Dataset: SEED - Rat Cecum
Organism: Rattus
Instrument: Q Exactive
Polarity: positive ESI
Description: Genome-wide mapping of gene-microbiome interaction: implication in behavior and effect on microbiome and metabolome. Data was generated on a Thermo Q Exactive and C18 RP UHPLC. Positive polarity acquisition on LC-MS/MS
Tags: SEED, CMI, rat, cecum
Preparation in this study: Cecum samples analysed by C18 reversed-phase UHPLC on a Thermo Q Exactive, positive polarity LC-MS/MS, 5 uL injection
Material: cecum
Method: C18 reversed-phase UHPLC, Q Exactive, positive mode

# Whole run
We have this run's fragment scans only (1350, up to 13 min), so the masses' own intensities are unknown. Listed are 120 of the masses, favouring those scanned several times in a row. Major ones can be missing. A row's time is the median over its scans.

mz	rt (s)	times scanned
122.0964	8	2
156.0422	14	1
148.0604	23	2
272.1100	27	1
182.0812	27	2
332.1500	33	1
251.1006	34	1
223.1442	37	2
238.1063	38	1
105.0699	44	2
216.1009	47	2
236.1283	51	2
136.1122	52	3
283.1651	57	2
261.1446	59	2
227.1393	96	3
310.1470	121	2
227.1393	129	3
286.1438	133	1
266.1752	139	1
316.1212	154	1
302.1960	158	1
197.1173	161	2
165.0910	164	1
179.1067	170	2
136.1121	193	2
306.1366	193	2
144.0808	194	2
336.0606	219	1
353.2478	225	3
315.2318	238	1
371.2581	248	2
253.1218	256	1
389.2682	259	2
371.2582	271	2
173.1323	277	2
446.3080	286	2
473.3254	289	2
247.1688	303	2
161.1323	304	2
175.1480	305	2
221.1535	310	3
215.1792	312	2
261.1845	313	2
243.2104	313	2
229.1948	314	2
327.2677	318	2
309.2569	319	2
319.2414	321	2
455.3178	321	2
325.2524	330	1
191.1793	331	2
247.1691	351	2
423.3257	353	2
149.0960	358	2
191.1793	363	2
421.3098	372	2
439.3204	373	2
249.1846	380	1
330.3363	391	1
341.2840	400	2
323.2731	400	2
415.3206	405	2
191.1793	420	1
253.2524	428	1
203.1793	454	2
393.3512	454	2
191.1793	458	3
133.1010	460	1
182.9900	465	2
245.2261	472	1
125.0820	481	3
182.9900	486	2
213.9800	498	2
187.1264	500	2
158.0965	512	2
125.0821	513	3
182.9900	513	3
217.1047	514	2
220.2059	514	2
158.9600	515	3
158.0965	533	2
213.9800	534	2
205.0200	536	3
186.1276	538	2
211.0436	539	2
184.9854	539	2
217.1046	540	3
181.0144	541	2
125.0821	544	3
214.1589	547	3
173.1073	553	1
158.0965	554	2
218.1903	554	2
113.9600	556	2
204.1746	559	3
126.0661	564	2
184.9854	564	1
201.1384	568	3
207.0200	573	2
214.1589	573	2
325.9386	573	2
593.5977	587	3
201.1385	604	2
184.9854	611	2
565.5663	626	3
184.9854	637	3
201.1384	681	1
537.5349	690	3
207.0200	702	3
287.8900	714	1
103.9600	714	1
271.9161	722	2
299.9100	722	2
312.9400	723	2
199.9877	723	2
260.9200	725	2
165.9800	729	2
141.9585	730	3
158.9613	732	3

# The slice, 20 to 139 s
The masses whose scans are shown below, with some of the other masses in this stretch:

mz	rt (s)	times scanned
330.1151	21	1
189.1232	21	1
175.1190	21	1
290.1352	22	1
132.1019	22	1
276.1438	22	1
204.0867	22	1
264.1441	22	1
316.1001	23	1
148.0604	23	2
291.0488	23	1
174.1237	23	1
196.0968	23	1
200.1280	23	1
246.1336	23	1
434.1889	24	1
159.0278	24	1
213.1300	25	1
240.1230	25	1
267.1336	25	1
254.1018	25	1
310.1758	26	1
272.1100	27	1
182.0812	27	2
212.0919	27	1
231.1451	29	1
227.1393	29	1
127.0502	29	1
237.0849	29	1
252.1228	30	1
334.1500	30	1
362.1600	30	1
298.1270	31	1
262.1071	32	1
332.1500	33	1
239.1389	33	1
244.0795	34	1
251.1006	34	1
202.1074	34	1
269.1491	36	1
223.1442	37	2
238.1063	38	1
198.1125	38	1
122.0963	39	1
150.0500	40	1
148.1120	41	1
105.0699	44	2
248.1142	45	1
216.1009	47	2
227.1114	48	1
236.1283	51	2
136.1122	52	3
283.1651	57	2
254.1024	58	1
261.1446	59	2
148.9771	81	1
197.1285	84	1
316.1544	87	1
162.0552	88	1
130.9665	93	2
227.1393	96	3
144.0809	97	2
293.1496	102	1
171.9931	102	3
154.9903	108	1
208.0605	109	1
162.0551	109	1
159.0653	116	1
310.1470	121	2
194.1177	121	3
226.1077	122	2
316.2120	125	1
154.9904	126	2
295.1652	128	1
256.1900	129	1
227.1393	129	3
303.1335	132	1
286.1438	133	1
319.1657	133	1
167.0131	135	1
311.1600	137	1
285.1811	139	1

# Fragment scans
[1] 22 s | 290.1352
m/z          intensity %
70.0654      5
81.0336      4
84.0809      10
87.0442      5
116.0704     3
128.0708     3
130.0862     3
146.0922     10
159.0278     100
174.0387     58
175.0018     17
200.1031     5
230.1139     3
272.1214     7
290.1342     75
Best ion formula, uncertain: C11H20N3O6+. A better scan would help confirm this. Estimated probability 0.79.
Annotated peaks:
  290.1342 C11H20N3O6+ precursor
  200.1031 C8H14N3O3+
  174.0387 C6H8NO5+
  146.0922 C5H12N3O2+
  87.0442 C4H7O2+
  84.0809 C5H10N+
  81.0336 C5H5O+
  70.0654 C4H8N+

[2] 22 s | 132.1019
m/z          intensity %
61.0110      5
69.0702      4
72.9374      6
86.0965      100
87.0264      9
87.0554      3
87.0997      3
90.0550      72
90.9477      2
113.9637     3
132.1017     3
[M+H]+ of C6H13NO2; a weak lead is Leucine, CC(C)CC(N)C(=O)O or something close to it. Estimated probability 0.55. Class: Carboxylic acids and derivatives.
Annotated peaks:
  132.1017 C6H14NO2+ precursor
  90.0550 C3H8NO2+
  86.0965 C5H12N+
  69.0702 C5H9+

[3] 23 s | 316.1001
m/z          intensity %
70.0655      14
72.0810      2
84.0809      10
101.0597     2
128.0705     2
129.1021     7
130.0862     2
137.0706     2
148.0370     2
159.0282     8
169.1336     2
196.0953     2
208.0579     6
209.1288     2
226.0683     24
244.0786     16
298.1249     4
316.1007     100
[M+Na]+ of C11H19NO8, probably N-Acetylmuramic Acid, CC(=O)NC1C(O)OC(CO)C(O)C1OC(C)C(=O)O. Estimated probability 0.81. Class: Organooxygen compounds.
Candidates for C11H19NO8 [M+Na]+, with the chance of each:
  N-Acetylmuramic Acid, CC(=O)NC1C(O)OC(CO)C(O)C1OC(C)C(=O)O: 0.88
  something else: 0.12
Annotated peaks:
  316.1007 C11H19NNaO8+ precursor
  244.0786 C8H15NNaO6+
  226.0683 C8H13NNaO5+
  208.0579 C8H11NNaO4+
  196.0953 C8H15NNaO3+
  159.0282 C6H7O5+
  148.0370 C6H7NNaO2+
  130.0862 C6H12NO2+
  128.0705 C6H10NO2+
  101.0597 C5H9O2+
  84.0809 C5H10N+
  72.0810 C4H10N+
  70.0655 C4H8N+

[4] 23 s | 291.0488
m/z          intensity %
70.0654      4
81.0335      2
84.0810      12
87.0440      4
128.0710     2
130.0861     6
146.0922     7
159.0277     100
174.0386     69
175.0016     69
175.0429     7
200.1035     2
Formula candidates: C8H12N4O6P+ 0.27. Small ions: 130.0861 C6H12NO2+, 84.0810 C5H10N+.

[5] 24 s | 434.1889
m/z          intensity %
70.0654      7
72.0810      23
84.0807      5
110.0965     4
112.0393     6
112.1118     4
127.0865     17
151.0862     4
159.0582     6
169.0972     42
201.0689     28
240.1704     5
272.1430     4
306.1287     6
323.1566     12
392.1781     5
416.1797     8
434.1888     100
Likely formula C17H31N5O4S2 ([M+H]+, ion C17H32N5O4S2+). Estimated probability 0.87. Class: Carboxylic acids and derivatives.
Annotated peaks:
  434.1888 C17H32N5O4S2+ precursor
  416.1797 C17H30N5O3S2+
  392.1781 C15H30N5O3S2+
  323.1566 C12H27N4O2S2+
  272.1430 C12H22N3O2S+
  240.1704 C12H22N3O2+
  169.0972 C8H13N2O2+
  159.0582 C6H11N2OS+
  151.0862 C8H11N2O+
  127.0865 C6H11N2O+
  112.1118 C7H14N+
  112.0393 C5H6NO2+
  110.0965 C7H12N+
  84.0807 C5H10N+
  72.0810 C4H10N+
  70.0654 C4H8N+

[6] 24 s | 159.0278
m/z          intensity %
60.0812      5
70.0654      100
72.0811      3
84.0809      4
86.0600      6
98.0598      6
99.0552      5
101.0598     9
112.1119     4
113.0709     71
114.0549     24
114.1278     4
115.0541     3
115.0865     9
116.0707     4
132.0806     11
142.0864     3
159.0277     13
The ion is C5H4N4NaO+. May be an in-source fragment. Some main peaks are unassigned, so the spectrum may be mixed.

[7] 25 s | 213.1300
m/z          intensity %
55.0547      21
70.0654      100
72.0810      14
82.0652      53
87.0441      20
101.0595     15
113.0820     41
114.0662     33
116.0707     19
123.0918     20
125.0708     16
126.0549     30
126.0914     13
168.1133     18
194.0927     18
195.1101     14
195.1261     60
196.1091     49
Small ions: 55.0547 C4H7+.

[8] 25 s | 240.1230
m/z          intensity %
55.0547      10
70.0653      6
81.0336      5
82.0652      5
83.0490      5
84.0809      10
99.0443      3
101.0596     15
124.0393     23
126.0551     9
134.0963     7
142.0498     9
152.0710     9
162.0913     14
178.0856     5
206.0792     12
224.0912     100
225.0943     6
Likely formula C12H17NO4 ([M+H]+, ion C12H18NO4+). A better scan would help confirm this. Estimated probability 0.76.
Annotated peaks:
  224.0912 C11H14NO4+
  178.0856 C10H12NO2+
  162.0913 C10H12NO+
  152.0710 C8H10NO2+
  142.0498 C6H8NO3+
  134.0963 C9H12N+
  126.0551 C6H8NO2+
  124.0393 C6H6NO2+
  101.0596 C5H9O2+
  84.0809 C5H10N+
  83.0490 C5H7O+
  82.0652 C5H8N+
  81.0336 C5H5O+
  70.0653 C4H8N+
  55.0547 C4H7+

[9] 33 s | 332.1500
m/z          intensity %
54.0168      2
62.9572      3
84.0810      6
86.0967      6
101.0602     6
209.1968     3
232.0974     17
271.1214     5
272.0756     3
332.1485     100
The ion is C18H22NO5+. Estimated probability 0.99.
Annotated peaks:
  332.1485 C18H22NO5+ precursor
  232.0974 C13H14NO3+
  101.0602 C5H9O2+
  86.0967 C5H12N+
  84.0810 C5H10N+

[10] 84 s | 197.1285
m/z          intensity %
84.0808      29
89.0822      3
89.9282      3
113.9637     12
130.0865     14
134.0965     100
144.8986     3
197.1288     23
[M+H]+ of C10H16N2O2, probably alpha-Amino-1H-pyrrole-1-hexanoic acid, NC(CCCCn1cccc1)C(=O)O. Estimated probability 0.71. Class: Carboxylic acids and derivatives.
Candidates for C10H16N2O2 [M+H]+, with the chance of each:
  alpha-Amino-1H-pyrrole-1-hexanoic acid, NC(CCCCn1cccc1)C(=O)O: 0.71
  something else: 0.29
Annotated peaks:
  197.1288 C10H17N2O2+ precursor
  134.0965 C9H12N+
  130.0865 C6H12NO2+
  84.0808 C5H10N+

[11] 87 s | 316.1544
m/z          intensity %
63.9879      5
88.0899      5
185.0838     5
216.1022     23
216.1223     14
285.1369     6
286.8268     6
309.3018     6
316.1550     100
Best ion formula, uncertain: C18H22NO4+. Estimated probability 0.81.
Annotated peaks:
  316.1550 C18H22NO4+ precursor
  285.1369 C17H19NO3+•
  216.1223 C10H18NO4+
  216.1022 C13H14NO2+
  185.0838 C12H11NO+•

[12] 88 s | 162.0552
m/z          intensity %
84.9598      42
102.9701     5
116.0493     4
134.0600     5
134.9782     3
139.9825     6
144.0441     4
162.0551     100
Best ion formula, uncertain: C9H8NO2+.

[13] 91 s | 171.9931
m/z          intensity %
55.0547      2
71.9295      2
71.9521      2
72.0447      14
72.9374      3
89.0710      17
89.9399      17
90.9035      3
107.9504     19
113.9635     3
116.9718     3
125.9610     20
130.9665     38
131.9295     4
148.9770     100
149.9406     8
Likely inorganic or metal-containing ion. Estimated probability 0.80.

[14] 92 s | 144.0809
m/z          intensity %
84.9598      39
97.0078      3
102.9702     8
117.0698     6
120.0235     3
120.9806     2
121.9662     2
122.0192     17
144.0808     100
Likely inorganic or metal-containing ion. A better scan would help confirm this. Estimated probability 0.76.

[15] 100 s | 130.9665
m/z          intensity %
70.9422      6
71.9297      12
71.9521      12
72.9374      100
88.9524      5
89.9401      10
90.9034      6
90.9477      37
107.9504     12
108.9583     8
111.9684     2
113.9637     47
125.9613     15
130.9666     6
Likely inorganic or metal-containing ion. Estimated probability 0.80.

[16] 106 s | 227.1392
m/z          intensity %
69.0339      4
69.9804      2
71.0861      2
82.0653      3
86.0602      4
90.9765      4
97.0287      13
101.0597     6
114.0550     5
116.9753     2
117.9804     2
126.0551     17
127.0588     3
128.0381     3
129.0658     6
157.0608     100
[M+H]+ of C11H18N2O3; best candidate, uncertain: pentobarbital, CCCC(C)C1(CC)C(=O)NC(=O)NC1=O. Estimated probability 0.61.
Candidates for C11H18N2O3 [M+H]+, with the chance of each:
  pentobarbital, CCCC(C)C1(CC)C(=O)NC(=O)NC1=O: 0.61
  Amobarbital, CCC1(CCC(C)C)C(=O)N=C(O)NC1=O: 0.14
  5-ethyl-5-pentan-3-yl-1,3-diazinane-2,4,6-trione, CCC(CC)C1(CC)C(=O)NC(=O)NC1=O: 0.08
  something else: 0.17
Annotated peaks:
  157.0608 C6H9N2O3+
  129.0658 C5H9N2O2+
  126.0551 C6H8NO2+
  114.0550 C5H8NO2+
  101.0597 C5H9O2+
  97.0287 C5H5O2+
  86.0602 C4H8NO+

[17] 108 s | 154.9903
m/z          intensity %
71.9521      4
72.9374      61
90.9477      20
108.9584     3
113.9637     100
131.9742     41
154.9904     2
Likely inorganic or metal-containing ion. Estimated probability 0.80.

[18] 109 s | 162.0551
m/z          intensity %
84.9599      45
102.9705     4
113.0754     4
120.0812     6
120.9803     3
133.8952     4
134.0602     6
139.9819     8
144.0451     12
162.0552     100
Best ion formula, uncertain: C9H8NO2+.

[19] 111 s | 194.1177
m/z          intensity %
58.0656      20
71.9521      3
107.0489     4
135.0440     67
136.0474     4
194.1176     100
[M]+ of C11H16NO2; best candidate, uncertain: (4-carboxyphenyl)methyl-trimethylazanium, C[N+](C)(C)Cc1ccc(C(=O)O)cc1. Estimated probability 0.58.
Candidates for C11H16NO2 [M]+, with the chance of each:
  (4-carboxyphenyl)methyl-trimethylazanium, C[N+](C)(C)Cc1ccc(C(=O)O)cc1: 0.58
  (3-carboxyphenyl)methyl-trimethylazanium, C[N+](C)(C)Cc1cccc(C(=O)O)c1: 0.06
  something else: 0.36
Annotated peaks:
  194.1176 C11H16NO2+ precursor
  135.0440 C8H7O2+
  107.0489 C7H7O+
  58.0656 C3H8N+

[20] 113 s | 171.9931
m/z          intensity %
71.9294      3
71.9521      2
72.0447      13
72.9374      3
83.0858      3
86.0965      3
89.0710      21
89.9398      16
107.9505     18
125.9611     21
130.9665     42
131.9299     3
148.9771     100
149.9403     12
Likely inorganic or metal-containing ion. Estimated probability 0.80.

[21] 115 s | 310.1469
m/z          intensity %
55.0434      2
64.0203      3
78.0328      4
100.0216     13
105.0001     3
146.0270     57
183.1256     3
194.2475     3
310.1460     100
Best ion formula, uncertain: C16H24NO3S+. A better scan would help confirm this. Estimated probability 0.80.
Candidates for C16H23NO3S [M+H]+, with the chance of each:
  CCC(C)(C)c1ccc(OCC2NC(C(=O)O)CS2)cc1: 0.24
  Cc1ccc(C(C)(C)C)c(OCC2NC(C(=O)O)CS2)c1: 0.07
  something else: 0.69
Annotated peaks:
  310.1460 C16H24NO3S+ precursor
  146.0270 C5H8NO2S+
  105.0001 C3H5O2S+
  100.0216 C4H6NS+
  78.0328 C5H4N+

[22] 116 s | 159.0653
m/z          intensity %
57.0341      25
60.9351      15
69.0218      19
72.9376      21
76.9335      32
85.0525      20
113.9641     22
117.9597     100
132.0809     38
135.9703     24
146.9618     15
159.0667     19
Best ion formula, uncertain: C7H11O4+. A better scan would help confirm this.

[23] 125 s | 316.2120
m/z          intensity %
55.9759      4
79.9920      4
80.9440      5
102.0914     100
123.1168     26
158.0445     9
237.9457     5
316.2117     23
Best ion formula, uncertain: C16H30NO5+. Estimated probability 0.51.
Candidates for C16H29NO5 [M+H]+, with the chance of each:
  COC(=O)CCC(=O)OCCN1C(C)(C)CC(O)CC1(C)C: 0.13
  something else: 0.87
Annotated peaks:
  316.2117 C16H30NO5+ precursor
  158.0445 C6H8NO4+
  123.1168 C9H15+
  102.0914 C5H12NO+

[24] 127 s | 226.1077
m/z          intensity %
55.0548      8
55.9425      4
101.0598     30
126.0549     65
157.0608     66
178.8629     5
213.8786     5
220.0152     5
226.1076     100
Best ion formula, uncertain: C11H16NO4+. A better scan would help confirm this. Estimated probability 0.78.
Annotated peaks:
  226.1076 C11H16NO4+ precursor
  126.0549 C6H8NO2+
  101.0598 C5H9O2+
  55.0548 C4H7+

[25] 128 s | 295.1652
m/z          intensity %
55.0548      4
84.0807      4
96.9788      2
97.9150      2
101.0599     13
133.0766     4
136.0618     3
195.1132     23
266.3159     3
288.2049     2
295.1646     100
The ion is C15H23N2O4+. A better scan would help confirm this. Estimated probability 0.97.
Annotated peaks:
  295.1646 C15H23N2O4+ precursor
  195.1132 C10H15N2O2+
  133.0766 C8H9N2+
  101.0599 C5H9O2+
  84.0807 C5H10N+
  55.0548 C4H7+

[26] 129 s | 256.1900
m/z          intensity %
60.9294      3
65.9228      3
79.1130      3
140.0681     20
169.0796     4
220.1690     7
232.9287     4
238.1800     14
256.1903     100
Best ion formula, uncertain: C14H26NO3+.

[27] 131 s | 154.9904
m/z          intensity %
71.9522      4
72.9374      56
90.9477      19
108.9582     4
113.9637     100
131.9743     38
Likely inorganic or metal-containing ion. Estimated probability 0.80.

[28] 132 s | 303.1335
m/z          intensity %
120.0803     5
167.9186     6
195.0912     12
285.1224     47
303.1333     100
Likely formula C16H18N2O4 ([M+H]+, ion C16H19N2O4+). Estimated probability 0.78.
Candidates for C16H18N2O4 [M+H]+, with the chance of each:
  O=[N+]([O-])c1ccc(CCNCC(O)c2ccccc2)cc1O (in silico): 0.07
  2-[[2-hydroxy-2-(4-nitrophenyl)ethyl]amino]-1-phenylethanol, O=[N+]([O-])c1ccc(C(O)CNCC(O)c2ccccc2)cc1 (in silico): 0.03
  something else: 0.90
Annotated peaks:
  303.1333 C16H19N2O4+ precursor
  285.1224 C16H17N2O3+
  195.0912 C13H11N2+
  120.0803 C8H10N+

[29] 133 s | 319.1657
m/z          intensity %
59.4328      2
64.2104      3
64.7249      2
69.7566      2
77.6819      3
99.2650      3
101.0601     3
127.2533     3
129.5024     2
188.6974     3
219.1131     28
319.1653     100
Likely formula C17H22N2O4 ([M+H]+, ion C17H23N2O4+). A better scan would help confirm this. Estimated probability 0.71.
Annotated peaks:
  319.1653 C17H23N2O4+ precursor
  219.1131 C12H15N2O2+
  101.0601 C5H9O2+

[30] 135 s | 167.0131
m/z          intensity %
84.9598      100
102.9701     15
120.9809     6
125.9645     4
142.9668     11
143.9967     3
Probably not a sample metabolite as such: calcium adduct ion, CaC5H7N2O2+. Estimated probability 0.86.

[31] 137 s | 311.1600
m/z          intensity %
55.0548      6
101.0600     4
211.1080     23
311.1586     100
Likely formula C15H22N2O5 ([M+H]+, ion C15H23N2O5+). A better scan would help confirm this. Estimated probability 0.70.
Annotated peaks:
  311.1586 C15H23N2O5+ precursor
  211.1080 C10H15N2O3+
  101.0600 C5H9O2+
  55.0548 C4H7+

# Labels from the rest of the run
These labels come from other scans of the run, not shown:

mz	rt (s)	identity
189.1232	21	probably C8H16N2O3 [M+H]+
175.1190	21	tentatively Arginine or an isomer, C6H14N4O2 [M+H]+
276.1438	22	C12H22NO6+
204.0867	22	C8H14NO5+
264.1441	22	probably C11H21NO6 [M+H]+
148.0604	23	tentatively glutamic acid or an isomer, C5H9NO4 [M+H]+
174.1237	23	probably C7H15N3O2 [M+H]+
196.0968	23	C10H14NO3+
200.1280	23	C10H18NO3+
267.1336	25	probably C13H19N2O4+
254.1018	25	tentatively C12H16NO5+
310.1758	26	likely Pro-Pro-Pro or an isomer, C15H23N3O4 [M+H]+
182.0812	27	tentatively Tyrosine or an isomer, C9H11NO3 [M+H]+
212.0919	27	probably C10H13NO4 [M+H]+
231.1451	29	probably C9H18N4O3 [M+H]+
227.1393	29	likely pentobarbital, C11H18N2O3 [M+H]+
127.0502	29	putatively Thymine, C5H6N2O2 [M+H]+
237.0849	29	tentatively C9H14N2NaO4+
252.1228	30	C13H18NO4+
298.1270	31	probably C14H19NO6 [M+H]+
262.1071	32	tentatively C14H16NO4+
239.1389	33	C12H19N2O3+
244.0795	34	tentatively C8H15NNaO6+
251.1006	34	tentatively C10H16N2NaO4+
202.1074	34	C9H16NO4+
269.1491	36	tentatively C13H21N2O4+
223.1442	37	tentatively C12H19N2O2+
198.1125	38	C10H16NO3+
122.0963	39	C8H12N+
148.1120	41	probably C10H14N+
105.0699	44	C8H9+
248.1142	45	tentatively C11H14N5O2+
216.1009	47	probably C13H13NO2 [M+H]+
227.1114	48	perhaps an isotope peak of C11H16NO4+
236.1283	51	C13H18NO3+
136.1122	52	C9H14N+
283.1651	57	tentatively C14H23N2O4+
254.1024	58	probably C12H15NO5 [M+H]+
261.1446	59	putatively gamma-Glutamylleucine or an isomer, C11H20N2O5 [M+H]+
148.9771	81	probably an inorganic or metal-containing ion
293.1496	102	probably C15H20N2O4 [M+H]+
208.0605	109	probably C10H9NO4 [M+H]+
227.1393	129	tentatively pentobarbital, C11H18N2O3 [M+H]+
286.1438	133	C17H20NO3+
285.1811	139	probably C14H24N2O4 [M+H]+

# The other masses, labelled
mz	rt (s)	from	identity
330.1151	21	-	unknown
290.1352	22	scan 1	tentatively C11H20N3O6+
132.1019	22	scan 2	tentatively Leucine or an isomer, C6H13NO2 [M+H]+
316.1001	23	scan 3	likely N-Acetylmuramic Acid, C11H19NO8 [M+Na]+
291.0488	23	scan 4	unknown
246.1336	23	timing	probably [M+H-H2O]+ of the molecule that gives 264.1441 (C11H21NO6)
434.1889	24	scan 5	probably C17H31N5O4S2 [M+H]+
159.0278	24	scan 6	probably C5H4N4NaO+ (the spectrum may be mixed)
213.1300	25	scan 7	unknown
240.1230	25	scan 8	probably C12H17NO4 [M+H]+
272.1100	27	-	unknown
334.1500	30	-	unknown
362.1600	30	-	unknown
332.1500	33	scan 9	C18H22NO5+
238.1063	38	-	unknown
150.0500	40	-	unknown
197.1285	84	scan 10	likely alpha-Amino-1H-pyrrole-1-hexanoic acid, C10H16N2O2 [M+H]+
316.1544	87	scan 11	tentatively C18H22NO4+
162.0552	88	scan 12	tentatively C9H8NO2+
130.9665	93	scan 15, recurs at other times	probably an inorganic or metal-containing ion (perhaps background, or a peak's tail)
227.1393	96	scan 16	tentatively pentobarbital, C11H18N2O3 [M+H]+
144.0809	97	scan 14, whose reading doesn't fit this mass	unknown
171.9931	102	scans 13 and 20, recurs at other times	probably an inorganic or metal-containing ion (perhaps background, or a peak's tail)
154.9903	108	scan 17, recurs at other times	probably an inorganic or metal-containing ion (perhaps background, or a peak's tail)
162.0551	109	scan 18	tentatively C9H8NO2+
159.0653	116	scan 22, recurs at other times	tentatively C7H11O4+ (perhaps background, or a peak's tail)
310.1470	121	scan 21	tentatively C16H24NO3S+
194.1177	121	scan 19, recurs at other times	tentatively (4-carboxyphenyl)methyl-trimethylazanium, C11H16NO2 [M]+, usually a lab contaminant (perhaps background, or a peak's tail)
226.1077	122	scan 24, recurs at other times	tentatively C11H16NO4+ (perhaps background, or a peak's tail)
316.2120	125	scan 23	tentatively C16H30NO5+
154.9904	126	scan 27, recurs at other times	probably an inorganic or metal-containing ion (perhaps background, or a peak's tail)
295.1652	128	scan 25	probably C15H23N2O4+
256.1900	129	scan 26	tentatively C14H26NO3+
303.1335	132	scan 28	probably C16H18N2O4 [M+H]+
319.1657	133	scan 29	probably C17H22N2O4 [M+H]+
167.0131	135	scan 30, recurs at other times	probably a calcium adduct ion (perhaps background, or a peak's tail)
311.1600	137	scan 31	probably C15H22N2O5 [M+H]+

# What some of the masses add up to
- At 22 s, 2 masses probably come from one molecule, C11H21NO6: 264.1441 [M+H]+ and 246.1336 [M+H-H2O]+.